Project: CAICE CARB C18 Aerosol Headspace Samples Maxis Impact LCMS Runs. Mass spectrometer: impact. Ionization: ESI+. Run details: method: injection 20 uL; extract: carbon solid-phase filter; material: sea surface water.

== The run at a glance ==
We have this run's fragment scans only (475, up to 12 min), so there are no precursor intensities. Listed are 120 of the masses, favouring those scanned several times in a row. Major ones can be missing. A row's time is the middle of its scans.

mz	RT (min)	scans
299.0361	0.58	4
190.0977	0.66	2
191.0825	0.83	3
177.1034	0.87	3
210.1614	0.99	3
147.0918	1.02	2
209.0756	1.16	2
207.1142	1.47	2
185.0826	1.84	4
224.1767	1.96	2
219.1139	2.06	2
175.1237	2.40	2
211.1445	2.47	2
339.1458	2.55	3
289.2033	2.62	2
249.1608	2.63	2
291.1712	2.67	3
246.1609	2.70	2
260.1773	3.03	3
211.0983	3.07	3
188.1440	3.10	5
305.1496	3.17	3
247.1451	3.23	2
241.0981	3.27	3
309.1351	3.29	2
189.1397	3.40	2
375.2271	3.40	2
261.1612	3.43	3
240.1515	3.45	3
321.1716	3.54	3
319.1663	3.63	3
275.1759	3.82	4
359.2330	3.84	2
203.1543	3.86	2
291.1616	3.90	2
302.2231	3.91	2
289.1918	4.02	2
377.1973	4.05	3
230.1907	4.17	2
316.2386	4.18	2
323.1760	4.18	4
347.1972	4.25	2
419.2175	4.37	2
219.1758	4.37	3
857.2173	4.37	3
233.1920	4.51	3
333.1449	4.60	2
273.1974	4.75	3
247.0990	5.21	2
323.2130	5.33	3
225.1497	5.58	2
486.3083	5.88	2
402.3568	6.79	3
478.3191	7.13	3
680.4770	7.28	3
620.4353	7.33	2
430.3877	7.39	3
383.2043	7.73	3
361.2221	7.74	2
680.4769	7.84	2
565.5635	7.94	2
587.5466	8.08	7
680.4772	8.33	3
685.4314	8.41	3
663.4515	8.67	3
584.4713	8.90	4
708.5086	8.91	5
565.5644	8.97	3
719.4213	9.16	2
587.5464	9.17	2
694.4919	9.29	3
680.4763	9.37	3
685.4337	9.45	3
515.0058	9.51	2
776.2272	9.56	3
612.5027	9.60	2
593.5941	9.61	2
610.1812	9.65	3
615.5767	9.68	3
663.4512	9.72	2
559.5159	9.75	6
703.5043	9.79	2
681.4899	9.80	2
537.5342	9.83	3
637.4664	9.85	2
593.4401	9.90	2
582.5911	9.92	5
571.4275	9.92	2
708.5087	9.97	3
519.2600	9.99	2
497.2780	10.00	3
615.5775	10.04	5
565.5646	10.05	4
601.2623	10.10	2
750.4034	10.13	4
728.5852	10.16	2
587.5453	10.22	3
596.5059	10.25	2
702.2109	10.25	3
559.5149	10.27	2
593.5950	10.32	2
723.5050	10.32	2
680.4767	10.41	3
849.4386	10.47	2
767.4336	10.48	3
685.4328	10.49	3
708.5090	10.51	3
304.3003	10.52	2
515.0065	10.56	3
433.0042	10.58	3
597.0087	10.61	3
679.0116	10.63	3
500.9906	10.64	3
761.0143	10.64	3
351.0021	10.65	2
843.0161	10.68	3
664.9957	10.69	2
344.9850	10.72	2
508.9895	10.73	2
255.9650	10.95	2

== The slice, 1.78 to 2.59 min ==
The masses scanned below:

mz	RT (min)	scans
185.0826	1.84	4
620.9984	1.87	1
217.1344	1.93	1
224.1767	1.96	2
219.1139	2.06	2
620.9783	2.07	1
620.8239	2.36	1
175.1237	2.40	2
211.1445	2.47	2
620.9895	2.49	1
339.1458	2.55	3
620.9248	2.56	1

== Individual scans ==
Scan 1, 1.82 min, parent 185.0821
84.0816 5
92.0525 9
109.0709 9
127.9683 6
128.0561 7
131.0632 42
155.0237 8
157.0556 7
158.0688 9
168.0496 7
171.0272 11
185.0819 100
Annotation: Tentative composition C10H9N4+. This scan alone may not settle the call.

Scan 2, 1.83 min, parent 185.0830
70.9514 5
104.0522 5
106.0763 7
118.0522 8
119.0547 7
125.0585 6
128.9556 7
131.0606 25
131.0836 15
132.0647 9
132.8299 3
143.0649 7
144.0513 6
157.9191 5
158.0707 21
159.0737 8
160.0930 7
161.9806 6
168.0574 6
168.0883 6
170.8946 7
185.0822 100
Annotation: Precursor loses NH3 to 168.0574. Tentative composition C10H9N4+. This scan alone may not settle the call.

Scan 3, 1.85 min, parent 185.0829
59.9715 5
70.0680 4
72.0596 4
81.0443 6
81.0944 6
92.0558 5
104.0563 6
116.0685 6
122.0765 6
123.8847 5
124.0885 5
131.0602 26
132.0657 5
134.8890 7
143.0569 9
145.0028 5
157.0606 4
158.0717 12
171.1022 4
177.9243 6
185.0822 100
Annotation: Precursor loses HCN to 158.0717. Tentative composition C10H9N4+. This scan alone may not settle the call.

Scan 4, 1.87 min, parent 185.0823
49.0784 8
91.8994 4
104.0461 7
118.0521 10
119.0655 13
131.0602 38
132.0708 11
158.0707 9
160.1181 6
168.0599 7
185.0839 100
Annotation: Tentative composition C10H9N4+. Confidence 0.52.
Candidates for C10H8N4 [M+H]+, with the chance of each:
  2-(1H-pyrazol-3-yl)-1H-benzimidazole, c1ccc2[nH]c(-c3cc[nH]n3)nc2c1 (0.12)
  N#Cc1cnn(-c2ccccc2)c1N (0.04)
  something else (0.84)

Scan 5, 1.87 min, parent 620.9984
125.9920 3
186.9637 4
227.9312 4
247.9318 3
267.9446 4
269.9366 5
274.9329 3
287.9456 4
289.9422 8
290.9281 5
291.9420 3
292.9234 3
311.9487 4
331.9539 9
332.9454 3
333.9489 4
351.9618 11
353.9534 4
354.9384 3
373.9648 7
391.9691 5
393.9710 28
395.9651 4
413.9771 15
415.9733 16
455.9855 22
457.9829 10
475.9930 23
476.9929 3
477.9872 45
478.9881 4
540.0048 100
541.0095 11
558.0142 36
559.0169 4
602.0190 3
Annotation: Reads as inorganic or metal-containing ion. Confidence 0.80.

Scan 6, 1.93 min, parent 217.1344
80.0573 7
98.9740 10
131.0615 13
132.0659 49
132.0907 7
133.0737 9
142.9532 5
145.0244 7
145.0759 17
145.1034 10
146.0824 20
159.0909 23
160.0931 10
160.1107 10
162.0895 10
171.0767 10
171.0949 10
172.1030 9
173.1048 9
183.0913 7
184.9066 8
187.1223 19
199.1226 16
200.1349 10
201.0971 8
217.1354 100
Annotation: Precursor loses C2H6O to 171.0949. Tentative composition C13H17N2O+. This scan alone may not settle the call.

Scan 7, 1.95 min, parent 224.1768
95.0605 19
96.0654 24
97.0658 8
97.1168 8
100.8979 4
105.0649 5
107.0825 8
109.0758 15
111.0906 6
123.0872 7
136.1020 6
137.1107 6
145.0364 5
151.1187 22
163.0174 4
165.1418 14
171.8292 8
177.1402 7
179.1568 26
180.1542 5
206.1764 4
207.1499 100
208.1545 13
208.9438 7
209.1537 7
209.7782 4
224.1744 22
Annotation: Precursor loses NH3 to 207.1499, CH3NO to 179.1568. Tentative formulas, best first: C12H22N3O+ 0.41.

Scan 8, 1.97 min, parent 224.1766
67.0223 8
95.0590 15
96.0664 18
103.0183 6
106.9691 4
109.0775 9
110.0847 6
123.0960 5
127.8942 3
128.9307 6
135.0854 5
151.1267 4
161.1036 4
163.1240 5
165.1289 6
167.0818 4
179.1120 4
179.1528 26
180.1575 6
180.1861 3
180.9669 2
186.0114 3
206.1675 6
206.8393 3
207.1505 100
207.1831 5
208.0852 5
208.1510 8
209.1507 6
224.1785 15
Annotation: Precursor loses NH3 to 207.1505. Fragments with one fitting formula: 109.0775 C6H9N2+. Tentative formulas, best first: C12H22N3O+ 0.78. The first would be C12H21N3O as [M+H]+.

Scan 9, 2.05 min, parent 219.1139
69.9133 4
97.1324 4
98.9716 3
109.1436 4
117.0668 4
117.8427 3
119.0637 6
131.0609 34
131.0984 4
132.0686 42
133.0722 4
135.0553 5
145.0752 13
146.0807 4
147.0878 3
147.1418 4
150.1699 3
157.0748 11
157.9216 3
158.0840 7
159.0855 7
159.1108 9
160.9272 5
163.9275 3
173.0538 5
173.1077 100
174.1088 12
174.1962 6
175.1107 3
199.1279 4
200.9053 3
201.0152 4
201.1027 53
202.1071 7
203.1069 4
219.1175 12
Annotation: Precursor loses H2O to 201.1027, CH2O2 to 173.1077. [M+H]+ of C12H14N2O2; best candidate, uncertain: 5-(1H-benzimidazol-2-yl)pentanoic acid, O=C(O)CCCCc1nc2ccccc2[nH]1. Confidence 0.52. Class: Benzimidazoles.
Candidates for C12H14N2O2 [M+H]+, with the chance of each:
  5-(1H-benzimidazol-2-yl)pentanoic acid, O=C(O)CCCCc1nc2ccccc2[nH]1 (0.52)
  5-pyrazolo[1,5-a]pyridin-2-ylpentanoic acid, O=C(O)CCCCc1cc2ccccn2n1 (0.03)
  something else (0.45)

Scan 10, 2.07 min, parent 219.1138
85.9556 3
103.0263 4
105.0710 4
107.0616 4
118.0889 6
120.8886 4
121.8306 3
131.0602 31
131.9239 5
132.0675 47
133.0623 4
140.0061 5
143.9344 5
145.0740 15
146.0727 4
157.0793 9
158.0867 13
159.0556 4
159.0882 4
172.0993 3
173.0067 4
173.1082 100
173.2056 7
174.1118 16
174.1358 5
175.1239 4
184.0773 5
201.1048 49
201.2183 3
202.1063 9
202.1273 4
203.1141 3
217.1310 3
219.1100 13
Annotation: Precursor loses H2O to 201.1048, CH2O2 to 173.1082. Likely formula C12H14N2O2 ([M+H]+, ion C12H15N2O2+). This scan alone may not settle the call. Confidence 0.81.

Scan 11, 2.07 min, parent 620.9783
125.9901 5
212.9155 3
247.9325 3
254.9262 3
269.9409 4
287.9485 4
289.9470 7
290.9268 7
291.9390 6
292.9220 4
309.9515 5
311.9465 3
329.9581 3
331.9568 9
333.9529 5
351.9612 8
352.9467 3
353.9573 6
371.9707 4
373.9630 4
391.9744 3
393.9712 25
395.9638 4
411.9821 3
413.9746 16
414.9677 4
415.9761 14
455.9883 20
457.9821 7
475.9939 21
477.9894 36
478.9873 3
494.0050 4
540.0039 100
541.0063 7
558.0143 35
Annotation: Reads as inorganic or metal-containing ion. Confidence 0.80.

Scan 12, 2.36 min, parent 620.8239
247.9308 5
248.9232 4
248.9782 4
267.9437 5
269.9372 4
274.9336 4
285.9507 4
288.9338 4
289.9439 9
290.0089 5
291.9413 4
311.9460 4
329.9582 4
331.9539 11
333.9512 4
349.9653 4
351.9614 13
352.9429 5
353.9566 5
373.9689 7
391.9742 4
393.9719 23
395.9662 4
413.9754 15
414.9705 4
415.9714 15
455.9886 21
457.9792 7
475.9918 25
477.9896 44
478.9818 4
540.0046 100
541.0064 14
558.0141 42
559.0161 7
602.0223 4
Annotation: Reads as inorganic or metal-containing ion. Confidence 0.80.

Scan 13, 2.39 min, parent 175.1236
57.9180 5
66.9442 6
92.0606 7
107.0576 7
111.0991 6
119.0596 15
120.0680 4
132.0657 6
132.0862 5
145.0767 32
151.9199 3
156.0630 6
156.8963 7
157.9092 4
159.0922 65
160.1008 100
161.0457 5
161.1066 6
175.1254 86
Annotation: Tentative formulas, best first: C11H15N2+ 0.47.

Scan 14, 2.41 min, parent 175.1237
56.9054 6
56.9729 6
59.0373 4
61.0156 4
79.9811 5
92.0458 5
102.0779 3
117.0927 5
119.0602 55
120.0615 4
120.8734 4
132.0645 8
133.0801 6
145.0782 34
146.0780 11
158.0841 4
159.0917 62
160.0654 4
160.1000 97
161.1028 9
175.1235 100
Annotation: Likely formula C11H14N2 ([M+H]+, ion C11H15N2+). This scan alone may not settle the call. Confidence 0.77.
Candidates for C11H14N2 [M+H]+, with the chance of each:
  2-tert-butyl-1H-benzimidazole, CC(C)(C)c1nc2ccccc2[nH]1 (0.27)
  2-tert-butyl-1H-pyrrolo[2,3-b]pyridine, CC(C)(C)c1cc2cccnc2[nH]1 (0.03)
  something else (0.70)

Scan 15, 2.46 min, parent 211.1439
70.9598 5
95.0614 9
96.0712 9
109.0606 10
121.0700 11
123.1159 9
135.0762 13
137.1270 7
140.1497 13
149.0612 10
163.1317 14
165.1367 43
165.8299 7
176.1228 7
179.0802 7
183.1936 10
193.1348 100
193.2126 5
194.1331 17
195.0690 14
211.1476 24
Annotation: Precursor loses H2O to 193.1348. Tentative composition C11H19N2O2+. Confidence 0.67.

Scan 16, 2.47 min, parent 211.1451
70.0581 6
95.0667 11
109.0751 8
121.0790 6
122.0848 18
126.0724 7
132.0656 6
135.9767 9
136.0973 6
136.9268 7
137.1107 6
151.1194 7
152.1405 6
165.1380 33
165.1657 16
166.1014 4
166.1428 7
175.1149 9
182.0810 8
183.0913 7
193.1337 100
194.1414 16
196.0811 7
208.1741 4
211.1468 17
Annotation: Tentative formulas, best first: C11H19N2O2+ 0.21.

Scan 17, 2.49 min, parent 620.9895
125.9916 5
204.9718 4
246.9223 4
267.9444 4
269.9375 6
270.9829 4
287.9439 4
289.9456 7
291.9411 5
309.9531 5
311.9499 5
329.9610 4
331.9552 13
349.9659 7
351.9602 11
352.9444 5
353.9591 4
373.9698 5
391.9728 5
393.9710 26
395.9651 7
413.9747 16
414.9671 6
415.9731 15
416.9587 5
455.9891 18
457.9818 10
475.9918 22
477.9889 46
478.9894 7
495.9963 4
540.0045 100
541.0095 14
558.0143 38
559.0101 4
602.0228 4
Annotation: Reads as inorganic or metal-containing ion. Confidence 0.80.

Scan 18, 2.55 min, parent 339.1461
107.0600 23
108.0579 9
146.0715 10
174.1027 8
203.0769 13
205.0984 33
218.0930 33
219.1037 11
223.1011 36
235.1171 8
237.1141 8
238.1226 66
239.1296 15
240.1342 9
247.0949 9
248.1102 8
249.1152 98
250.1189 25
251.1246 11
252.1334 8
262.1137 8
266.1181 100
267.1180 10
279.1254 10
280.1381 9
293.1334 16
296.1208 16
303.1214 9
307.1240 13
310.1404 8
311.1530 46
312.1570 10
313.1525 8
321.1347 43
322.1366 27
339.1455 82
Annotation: Precursor loses H2O to 321.1347, CO to 311.1530, CH4O to 307.1240. Tentative formulas, best first: C15H23N4O3S+ 0.21.

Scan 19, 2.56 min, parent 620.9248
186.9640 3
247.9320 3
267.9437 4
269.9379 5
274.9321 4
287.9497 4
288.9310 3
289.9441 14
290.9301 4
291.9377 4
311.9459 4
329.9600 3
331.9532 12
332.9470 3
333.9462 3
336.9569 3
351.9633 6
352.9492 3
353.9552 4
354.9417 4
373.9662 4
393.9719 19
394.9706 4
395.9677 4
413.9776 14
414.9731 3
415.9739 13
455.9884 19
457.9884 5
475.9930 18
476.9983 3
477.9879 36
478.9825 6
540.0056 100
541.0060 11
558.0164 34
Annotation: Reads as inorganic or metal-containing ion. Confidence 0.80.

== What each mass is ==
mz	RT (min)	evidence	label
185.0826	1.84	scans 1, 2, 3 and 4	tentatively C10H9N4+
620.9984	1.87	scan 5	probably an inorganic or metal-containing ion
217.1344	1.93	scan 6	tentatively C13H17N2O+
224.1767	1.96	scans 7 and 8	not assigned
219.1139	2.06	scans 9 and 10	tentatively 5-(1H-benzimidazol-2-yl)pentanoic acid, C12H14N2O2 [M+H]+
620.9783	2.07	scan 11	probably an inorganic or metal-containing ion
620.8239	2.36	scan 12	probably an inorganic or metal-containing ion
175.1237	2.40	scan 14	probably C11H14N2 [M+H]+
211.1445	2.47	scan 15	tentatively C11H19N2O2+
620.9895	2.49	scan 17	probably an inorganic or metal-containing ion
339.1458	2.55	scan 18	not assigned
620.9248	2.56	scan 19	probably an inorganic or metal-containing ion